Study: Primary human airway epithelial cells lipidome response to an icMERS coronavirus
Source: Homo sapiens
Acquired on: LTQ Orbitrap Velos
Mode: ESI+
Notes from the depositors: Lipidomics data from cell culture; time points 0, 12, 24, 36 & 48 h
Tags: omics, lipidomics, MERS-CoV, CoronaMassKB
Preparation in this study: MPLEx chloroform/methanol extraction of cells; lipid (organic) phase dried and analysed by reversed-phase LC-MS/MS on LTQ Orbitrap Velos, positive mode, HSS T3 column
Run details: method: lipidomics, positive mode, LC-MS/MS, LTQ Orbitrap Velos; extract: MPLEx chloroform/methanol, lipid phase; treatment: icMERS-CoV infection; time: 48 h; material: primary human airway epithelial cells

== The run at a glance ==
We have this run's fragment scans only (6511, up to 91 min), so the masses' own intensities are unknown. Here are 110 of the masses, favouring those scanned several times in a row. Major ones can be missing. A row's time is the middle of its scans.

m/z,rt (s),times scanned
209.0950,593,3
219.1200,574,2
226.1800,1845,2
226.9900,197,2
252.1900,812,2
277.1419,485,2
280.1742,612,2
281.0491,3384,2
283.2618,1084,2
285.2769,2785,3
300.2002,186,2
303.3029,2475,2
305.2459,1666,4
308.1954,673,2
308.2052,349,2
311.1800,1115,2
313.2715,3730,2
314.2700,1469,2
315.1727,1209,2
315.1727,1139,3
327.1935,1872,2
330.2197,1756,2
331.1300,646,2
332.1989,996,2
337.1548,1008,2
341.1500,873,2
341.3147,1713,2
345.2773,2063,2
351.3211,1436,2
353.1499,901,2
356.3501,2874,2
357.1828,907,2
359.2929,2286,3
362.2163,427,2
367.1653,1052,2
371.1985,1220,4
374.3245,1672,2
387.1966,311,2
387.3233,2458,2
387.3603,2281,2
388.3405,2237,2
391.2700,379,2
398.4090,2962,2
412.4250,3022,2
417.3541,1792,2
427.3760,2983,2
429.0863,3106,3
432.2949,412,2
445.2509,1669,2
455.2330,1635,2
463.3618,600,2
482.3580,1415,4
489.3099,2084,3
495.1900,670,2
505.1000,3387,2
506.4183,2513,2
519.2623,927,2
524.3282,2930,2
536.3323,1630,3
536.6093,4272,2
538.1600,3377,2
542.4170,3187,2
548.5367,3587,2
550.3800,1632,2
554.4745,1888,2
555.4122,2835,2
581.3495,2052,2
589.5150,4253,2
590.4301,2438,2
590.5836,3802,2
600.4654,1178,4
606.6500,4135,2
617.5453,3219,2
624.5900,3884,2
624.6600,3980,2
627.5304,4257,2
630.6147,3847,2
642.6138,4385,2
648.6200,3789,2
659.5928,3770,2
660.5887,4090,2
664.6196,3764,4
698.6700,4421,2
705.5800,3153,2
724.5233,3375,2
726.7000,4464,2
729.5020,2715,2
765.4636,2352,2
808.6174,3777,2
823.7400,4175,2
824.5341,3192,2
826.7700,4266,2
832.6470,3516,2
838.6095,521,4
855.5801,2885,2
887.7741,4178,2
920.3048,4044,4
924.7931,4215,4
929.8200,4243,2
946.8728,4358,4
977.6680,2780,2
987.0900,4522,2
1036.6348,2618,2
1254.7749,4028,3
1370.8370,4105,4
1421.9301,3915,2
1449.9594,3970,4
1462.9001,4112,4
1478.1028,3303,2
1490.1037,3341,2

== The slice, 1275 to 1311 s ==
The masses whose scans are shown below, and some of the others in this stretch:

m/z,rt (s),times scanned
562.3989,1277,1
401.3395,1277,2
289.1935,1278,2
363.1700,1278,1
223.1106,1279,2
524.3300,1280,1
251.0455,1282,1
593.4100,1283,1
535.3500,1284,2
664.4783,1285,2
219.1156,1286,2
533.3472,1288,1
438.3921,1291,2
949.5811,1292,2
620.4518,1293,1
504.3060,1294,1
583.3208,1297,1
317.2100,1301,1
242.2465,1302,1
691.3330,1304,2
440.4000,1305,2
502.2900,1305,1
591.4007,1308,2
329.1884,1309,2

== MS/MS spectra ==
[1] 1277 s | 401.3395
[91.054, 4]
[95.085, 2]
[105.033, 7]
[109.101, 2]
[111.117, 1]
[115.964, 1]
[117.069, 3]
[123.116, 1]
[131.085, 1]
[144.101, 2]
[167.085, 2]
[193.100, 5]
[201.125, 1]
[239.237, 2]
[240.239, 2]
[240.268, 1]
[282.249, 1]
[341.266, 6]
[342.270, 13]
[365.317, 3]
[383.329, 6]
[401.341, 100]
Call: C27H45O2+; most likely C27H44O2 as [M+H]+. No structure assigned. Estimated probability 0.86.
Structure candidates, most likely first: alfacalcidol, C=C1C(=CC=C2CCCC3(C)C2CCC3C(C)CCCC(C)C)CC(O)CC1O as [M+H]+ 33% | cholesta-5,7-dien-3beta,24S-diol, CC(C)C(O)CCC(C)C1CCC2C3=CC=C4CC(O)CCC4(C)C3CCC21C as [M+H]+ 8% | cholesta-5,7-dien-3beta,25-diol, CC(CCCC(C)(C)O)C1CCC2C3=CC=C4CC(O)CCC4(C)C3CCC21C as [M+H]+ 7% | 7alpha,25-dihydroxycholesterol, CC(CCCC(C)(C)O)C1CCC2C3C(O)C=C4CC(O)CCC4(C)C3CCC12C as [M+H-H2O]+ 3% | Cholesta-5,7-diene-1,3-diol, CC(C)CCCC(C)C1CCC2C3=CC=C4CC(O)CC(O)C4(C)C3CCC21C as [M+H]+ 3% | none of these 46%
Annotated peaks: 91.054 = C7H7+ | 95.085 = C7H11+ | 105.033 = C7H5O+ | 109.101 = C8H13+ | 111.117 = C8H15+ | 117.069 = C9H9+ | 123.116 = C9H15+ | 131.085 = C10H11+ | 167.085 = C13H11+ | 239.237 = C16H31O+ loss of C11H14O | 365.317 = C27H41+ loss of 2 H2O | 383.329 = C27H43O+ loss of H2O | 401.341 = C27H45O2+ (precursor)

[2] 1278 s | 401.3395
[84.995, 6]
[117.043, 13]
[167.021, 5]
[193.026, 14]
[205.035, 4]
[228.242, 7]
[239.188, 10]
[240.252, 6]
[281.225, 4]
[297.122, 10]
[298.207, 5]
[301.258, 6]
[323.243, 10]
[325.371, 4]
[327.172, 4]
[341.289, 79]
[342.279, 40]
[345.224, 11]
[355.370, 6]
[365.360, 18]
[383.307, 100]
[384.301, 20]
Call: Tentative composition C27H45O2+. A better scan would help confirm this. Much of the strong signal is not assigned to this ion.

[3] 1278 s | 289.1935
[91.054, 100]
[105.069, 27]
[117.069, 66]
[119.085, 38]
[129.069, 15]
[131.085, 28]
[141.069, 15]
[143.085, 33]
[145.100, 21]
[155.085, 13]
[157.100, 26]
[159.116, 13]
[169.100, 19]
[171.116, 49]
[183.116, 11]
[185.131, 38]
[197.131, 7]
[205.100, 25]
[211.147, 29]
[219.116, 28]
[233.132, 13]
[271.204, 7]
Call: Neutral losses: C4H8 to 233.132, C6H6 to 211.147. Ranked ion formulas (unconfirmed): C22H25+, score 0.85. Assuming C22H25+: fragments: 233.132 C18H17+, 219.116 C17H15+, 211.147 C16H19+, 205.100 C16H13+, 197.131 C15H17+, 185.131 C14H17+, 183.116 C14H15+, 171.116 C13H15+, 169.100 C13H13+, 159.116 C12H15+, 157.100 C12H13+, 155.085 C12H11+, 145.100 C11H13+, 143.085 C11H11+, 141.069 C11H9+, 131.085 C10H11+, 129.069 C10H9+, 119.085 C9H11+, 117.069 C9H9+, 105.069 C8H9+, 91.054 C7H7+.

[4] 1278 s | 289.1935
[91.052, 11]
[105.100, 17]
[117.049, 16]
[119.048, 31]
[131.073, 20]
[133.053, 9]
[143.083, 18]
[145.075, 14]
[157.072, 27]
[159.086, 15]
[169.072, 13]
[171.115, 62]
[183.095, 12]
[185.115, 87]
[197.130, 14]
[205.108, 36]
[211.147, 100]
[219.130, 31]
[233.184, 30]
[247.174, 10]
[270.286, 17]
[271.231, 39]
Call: Neutral losses: C6H6 to 211.147.

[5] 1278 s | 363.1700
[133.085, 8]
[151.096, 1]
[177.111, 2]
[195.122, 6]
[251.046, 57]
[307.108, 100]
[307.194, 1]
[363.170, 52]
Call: C20H28O4P+; most likely C20H27O4P as [M+H]+. No structure assigned. Estimated probability 0.71. Class: Organic phosphoric acids and derivatives.
Structure candidates for C20H27O4P [M+H]+, most likely first: bis(4-tert-butylphenyl) hydrogen phosphate, CC(C)(C)c1ccc(OP(=O)(O)Oc2ccc(C(C)(C)C)cc2)cc1 28% | bis(2-tert-butylphenyl) hydrogen phosphate, CC(C)(C)c1ccccc1OP(=O)(O)Oc1ccccc1C(C)(C)C 8% | none of these 64%
Annotated peaks: 251.046 = C12H12O4P+ loss of C8H16 | 307.108 = C16H20O4P+ loss of C4H8 | 363.170 = C20H28O4P+ (precursor)

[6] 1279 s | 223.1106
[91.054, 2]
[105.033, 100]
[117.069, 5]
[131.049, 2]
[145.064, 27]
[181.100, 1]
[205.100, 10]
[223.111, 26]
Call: C16H15O+; most likely C16H14O as [M+H]+. No structure assigned. Estimated probability 0.89.
Structure candidates for C16H14O [M+H]+, most likely first: Dypnone, CC(=CC(=O)c1ccccc1)c1ccccc1 14% | 2-methyl-1,3-diphenylprop-2-en-1-one, CC(=Cc1ccccc1)C(=O)c1ccccc1 4% | none of these 82%
Annotated peaks: 105.033 = C7H5O+ loss of C9H10 | 117.069 = C9H9+ loss of C7H6O | 145.064 = C10H9O+ loss of C6H6 | 205.100 = C16H13+ loss of H2O | 223.111 = C16H15O+ (precursor)

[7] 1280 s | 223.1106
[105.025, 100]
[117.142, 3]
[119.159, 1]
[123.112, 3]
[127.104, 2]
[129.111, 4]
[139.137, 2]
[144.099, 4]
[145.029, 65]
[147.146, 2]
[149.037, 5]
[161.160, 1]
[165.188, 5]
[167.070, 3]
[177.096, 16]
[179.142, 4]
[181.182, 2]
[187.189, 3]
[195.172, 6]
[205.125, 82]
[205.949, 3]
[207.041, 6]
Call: Ion formula C16H15O+; adduct and structure open. A better scan would help confirm this. Much of the strong signal is not assigned to this ion.

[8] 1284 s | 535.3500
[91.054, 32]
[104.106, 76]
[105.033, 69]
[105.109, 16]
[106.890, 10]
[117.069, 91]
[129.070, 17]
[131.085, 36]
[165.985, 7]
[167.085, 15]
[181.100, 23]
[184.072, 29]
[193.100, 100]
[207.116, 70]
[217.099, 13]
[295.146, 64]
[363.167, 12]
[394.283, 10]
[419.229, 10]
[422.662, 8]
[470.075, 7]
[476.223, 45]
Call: Low-mass fragments fit 131.085 C10H11+, 129.070 C10H9+, 117.069 C9H9+, 104.106 C5H14NO+, 91.054 C7H7+. Often a marker: 104.106 (choline), 91.054 (benzyl or tropylium); isomers are possible. Ranked ion formulas (unconfirmed): C33H47N2O4+, score 0.14.

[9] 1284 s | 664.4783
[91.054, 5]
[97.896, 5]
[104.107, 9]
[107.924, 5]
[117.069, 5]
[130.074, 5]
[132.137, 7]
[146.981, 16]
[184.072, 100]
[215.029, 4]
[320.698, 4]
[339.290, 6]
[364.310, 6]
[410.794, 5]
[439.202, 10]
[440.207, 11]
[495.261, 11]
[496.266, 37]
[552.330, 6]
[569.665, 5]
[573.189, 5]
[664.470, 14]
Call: Low-mass fragments fit 132.137 C7H18NO+, 104.107 C5H14NO+, 91.054 C7H7+.

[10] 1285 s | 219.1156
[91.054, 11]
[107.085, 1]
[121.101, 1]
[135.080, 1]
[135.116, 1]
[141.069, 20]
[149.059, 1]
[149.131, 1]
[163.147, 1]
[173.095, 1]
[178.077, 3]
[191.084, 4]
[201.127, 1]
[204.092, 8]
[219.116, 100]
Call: Tentative composition C17H15+. This spectrum alone may not be enough to confirm it. Estimated probability 0.83.
Annotated peaks: 91.054 = C7H7+ loss of C10H8 | 141.069 = C11H9+ loss of C6H6 | 178.077 = C14H10+• | 191.084 = C15H11+ loss of C2H4 | 204.092 = C16H12+• | 219.116 = C17H15+ (precursor)

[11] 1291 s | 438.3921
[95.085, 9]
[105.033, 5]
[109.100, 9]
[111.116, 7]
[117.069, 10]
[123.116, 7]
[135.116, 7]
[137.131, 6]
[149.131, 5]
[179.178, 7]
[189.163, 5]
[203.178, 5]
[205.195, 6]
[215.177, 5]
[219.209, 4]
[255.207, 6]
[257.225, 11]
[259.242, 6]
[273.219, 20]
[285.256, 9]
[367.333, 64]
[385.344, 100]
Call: C27H52NO3+; most likely C27H48O3 as [M+NH4]+. No structure assigned. Estimated probability 0.79. Class: Steroids and steroid derivatives.
Structure candidates for C27H48O3 [M+NH4]+, most likely first: Cholestane-3,5,6-triol, CC(C)CCCC(C)C1CCC2C3CC(O)C4(O)CC(O)CCC4(C)C3CCC12C 7% | 5beta-Cholestane-3beta,7alpha,25-triol, CC(CCCC(C)(C)O)C1CCC2C3C(O)CC4CC(O)CCC4(C)C3CCC12C 4% | 5beta-cholestane-3alpha,7alpha,12alpha-triol, CC(C)CCCC(C)C1CCC2C3C(O)CC4CC(O)CCC4(C)C3CC(O)C12C 4% | none of these 85%
Annotated peaks: 95.085 = C7H11+ | 105.033 = C7H5O+ | 109.100 = C8H13+ | 111.116 = C8H15+ | 117.069 = C9H9+ | 123.116 = C9H15+ | 135.116 = C10H15+ | 137.131 = C10H17+ | 149.131 = C11H17+ | 179.178 = C13H23+ | 189.163 = C14H21+ | 203.178 = C15H23+ | 205.195 = C15H25+ | 219.209 = C16H27+ | 367.333 = C27H43+ | 385.344 = C27H45O+ loss of 2 H2O + NH3

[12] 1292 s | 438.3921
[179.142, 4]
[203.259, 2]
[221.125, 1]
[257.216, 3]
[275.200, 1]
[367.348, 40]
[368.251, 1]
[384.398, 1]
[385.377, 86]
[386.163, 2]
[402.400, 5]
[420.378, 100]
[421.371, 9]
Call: Tentative composition C27H52NO3+. A better scan would help confirm this.

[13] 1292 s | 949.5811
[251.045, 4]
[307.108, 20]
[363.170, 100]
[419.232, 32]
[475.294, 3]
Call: Tentative composition C56H87O8P2+. Estimated probability 0.76.
Annotated peaks: 307.108 = C16H20O4P+ | 363.170 = C20H28O4P+

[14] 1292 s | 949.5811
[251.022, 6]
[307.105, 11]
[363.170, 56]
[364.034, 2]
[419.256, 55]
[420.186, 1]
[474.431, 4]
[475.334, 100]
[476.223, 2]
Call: Tentative composition C56H87O8P2+. A better scan would help confirm this. Estimated probability 0.74.
Structure candidates for C28H43O4P [2M+H]+, most likely first: bis(2,4-ditert-butylphenyl) hydrogen phosphate, CC(C)(C)c1ccc(OP(=O)(O)Oc2ccc(C(C)(C)C)cc2C(C)(C)C)c(C(C)(C)C)c1 29% | bis(2,6-ditert-butylphenyl) hydrogen phosphate, CC(C)(C)c1cccc(C(C)(C)C)c1OP(=O)(O)Oc1c(C(C)(C)C)cccc1C(C)(C)C 3% | none of these 68%
Annotated peaks: 251.022 = C8H13O5P2+ | 307.105 = C9H25O7P2+ | 363.170 = C20H28O4P+ | 419.256 = C28H35O3+

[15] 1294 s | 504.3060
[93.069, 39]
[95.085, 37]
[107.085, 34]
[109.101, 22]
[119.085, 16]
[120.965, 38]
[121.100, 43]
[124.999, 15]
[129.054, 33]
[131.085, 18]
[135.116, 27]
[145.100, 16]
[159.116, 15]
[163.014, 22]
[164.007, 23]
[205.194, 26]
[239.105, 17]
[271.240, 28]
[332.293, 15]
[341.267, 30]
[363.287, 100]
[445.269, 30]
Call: Ion formula C25H47NO7P+; adduct and structure open. Estimated probability 0.93. Class: Glycerophospholipids.
Annotated peaks: 93.069 = C7H9+ | 95.085 = C7H11+ | 107.085 = C8H11+ | 109.101 = C8H13+ | 119.085 = C9H11+ | 121.100 = C9H13+ | 124.999 = C2H6O4P+ | 129.054 = C6H9O3+ | 131.085 = C10H11+ | 135.116 = C10H15+ | 145.100 = C11H13+ | 159.116 = C12H15+ | 163.014 = C5H8O4P+ | 205.194 = C15H25+ | 239.105 = C16H15O2+ | 271.240 = C20H31+ | 332.293 = C22H38NO+ loss of C3H9O6P | 341.267 = C20H37O4+ loss of C5H10NO3P | 363.287 = C23H39O3+ loss of C2H8NO4P | 445.269 = C23H42O6P+ loss of C2H5NO

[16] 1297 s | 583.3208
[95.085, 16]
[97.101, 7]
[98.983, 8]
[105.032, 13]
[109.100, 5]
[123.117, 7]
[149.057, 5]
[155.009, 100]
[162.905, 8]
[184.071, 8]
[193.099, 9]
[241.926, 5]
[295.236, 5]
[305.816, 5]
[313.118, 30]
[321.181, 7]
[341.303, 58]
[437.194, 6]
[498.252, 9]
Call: Likely the lipid LPI 18:0 (C27H53O12P, [M+H-H2O]+). Estimated probability 0.73.
Annotated peaks: 95.085 = C7H11+ | 97.101 = C7H13+ | 98.983 = H4O4P+ | 105.032 = C7H5O+ | 109.100 = C8H13+ | 123.117 = C9H15+ | 155.009 = C3H8O5P+ | 193.099 = C15H13+ | 313.118 = C15H22O5P+ | 321.181 = C15H30O5P+ | 341.303 = C21H41O3+

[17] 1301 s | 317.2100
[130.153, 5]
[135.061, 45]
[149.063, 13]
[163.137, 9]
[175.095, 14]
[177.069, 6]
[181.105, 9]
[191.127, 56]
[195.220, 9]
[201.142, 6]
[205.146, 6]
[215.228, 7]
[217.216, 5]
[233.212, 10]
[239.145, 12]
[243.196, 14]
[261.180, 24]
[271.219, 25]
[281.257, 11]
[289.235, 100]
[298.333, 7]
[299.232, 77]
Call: Ion formula C20H29O3+; adduct and structure open. A better scan would help confirm this. Much of the strong signal is not assigned to this ion.

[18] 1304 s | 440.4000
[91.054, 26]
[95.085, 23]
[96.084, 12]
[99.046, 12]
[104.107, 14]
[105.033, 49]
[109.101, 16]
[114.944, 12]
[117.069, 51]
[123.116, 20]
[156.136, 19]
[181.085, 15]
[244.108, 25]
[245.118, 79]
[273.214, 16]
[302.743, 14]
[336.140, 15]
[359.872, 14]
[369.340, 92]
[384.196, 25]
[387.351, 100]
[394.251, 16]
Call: Low-mass fragments fit 123.116 C9H15+, 117.069 C9H9+, 109.101 C8H13+, 104.107 C5H14NO+, 95.085 C7H11+, 91.054 C7H7+. Often a marker: 91.054 (benzyl or tropylium); isomers are possible.

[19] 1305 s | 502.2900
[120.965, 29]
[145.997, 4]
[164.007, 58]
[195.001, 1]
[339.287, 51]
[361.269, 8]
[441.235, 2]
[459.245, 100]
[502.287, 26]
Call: Level 3: C23H46NO7P | [M+Na]+ | LPE 18:1 or isomer.
Annotated peaks: 145.997 = C2H6NNaO3P+ | 164.007 = C2H8NNaO4P+ | 195.001 = C3H9NaO6P+ | 339.287 = C21H39O3+ loss of C2H7NNaO4P | 361.269 = C21H38NaO3+ loss of C2H8NO4P | 441.235 = C21H39NaO6P+ loss of C2H7NO | 459.245 = C21H41NaO7P+ loss of C2H5N | 502.287 = C23H46NNaO7P+ (precursor)

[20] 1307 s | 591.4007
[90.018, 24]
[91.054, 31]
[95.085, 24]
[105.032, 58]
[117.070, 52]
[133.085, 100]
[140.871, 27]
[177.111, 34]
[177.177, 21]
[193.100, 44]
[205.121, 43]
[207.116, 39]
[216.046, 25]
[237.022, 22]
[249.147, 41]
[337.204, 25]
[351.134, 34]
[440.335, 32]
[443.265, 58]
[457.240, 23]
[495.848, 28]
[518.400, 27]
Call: Low-mass fragments fit 117.070 C9H9+, 95.085 C7H11+, 91.054 C7H7+. Often a marker: 91.054 (benzyl or tropylium); isomers are possible.

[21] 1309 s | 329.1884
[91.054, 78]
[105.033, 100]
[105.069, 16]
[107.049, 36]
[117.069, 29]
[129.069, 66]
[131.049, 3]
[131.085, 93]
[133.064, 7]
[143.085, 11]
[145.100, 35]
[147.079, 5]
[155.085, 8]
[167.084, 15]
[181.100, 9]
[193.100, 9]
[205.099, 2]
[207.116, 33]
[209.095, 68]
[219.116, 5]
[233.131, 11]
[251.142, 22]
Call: Ion formula C24H25O+; adduct and structure open. Estimated probability 0.97.
Annotated peaks: 91.054 = C7H7+ | 105.033 = C7H5O+ | 105.069 = C8H9+ | 107.049 = C7H7O+ | 117.069 = C9H9+ | 129.069 = C10H9+ | 131.085 = C10H11+ loss of C14H14O | 133.064 = C9H9O+ loss of C15H16 | 143.085 = C11H11+ loss of C13H14O | 145.100 = C11H13+ loss of C13H12O | 147.079 = C10H11O+ loss of C14H14 | 155.085 = C12H11+ loss of C12H14O | 167.084 = C13H11+ loss of C11H14O | 181.100 = C14H13+ loss of C10H12O | 193.100 = C15H13+ loss of C9H12O | 207.116 = C16H15+ loss of C8H10O | 209.095 = C15H13O+ loss of C9H12 | 219.116 = C17H15+ loss of C7H10O | 233.131 = C18H17+ loss of C6H8O | 251.142 = C18H19O+ loss of C6H6

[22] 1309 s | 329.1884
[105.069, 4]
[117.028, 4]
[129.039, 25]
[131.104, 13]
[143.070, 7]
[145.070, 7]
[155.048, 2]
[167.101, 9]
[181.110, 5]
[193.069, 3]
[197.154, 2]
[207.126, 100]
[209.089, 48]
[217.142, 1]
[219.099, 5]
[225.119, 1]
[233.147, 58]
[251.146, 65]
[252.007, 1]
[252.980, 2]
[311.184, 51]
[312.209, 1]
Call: Ion formula C24H25O+; adduct and structure open. A better scan would help confirm this. Much of the strong signal is not assigned to this ion.

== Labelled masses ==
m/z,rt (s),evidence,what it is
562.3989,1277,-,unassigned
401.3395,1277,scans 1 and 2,probably C27H44O2 [M+H]+
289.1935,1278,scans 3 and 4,unassigned
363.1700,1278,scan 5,probably C20H27O4P [M+H]+
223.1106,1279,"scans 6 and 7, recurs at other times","probably C16H14O [M+H]+ (perhaps background, or a peak's tail)"
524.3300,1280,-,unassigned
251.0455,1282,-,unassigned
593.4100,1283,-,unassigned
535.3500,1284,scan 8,unassigned
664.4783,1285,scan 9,unassigned
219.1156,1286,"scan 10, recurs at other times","tentatively C17H15+ (perhaps background, or a peak's tail)"
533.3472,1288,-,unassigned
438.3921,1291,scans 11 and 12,probably C27H48O3 [M+NH4]+
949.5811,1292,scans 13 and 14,tentatively C56H87O8P2+
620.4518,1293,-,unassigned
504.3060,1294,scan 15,C25H47NO7P+
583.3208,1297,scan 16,"likely LPI 18:0, C27H53O12P [M+H-H2O]+"
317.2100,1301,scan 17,probably C20H29O3+ (the spectrum may be mixed)
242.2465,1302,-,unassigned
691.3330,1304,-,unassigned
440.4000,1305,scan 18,unassigned
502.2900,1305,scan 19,"tentatively LPE 18:1 or an isomer, C23H46NO7P [M+Na]+"
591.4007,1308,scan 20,unassigned
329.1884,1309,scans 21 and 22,C24H25O+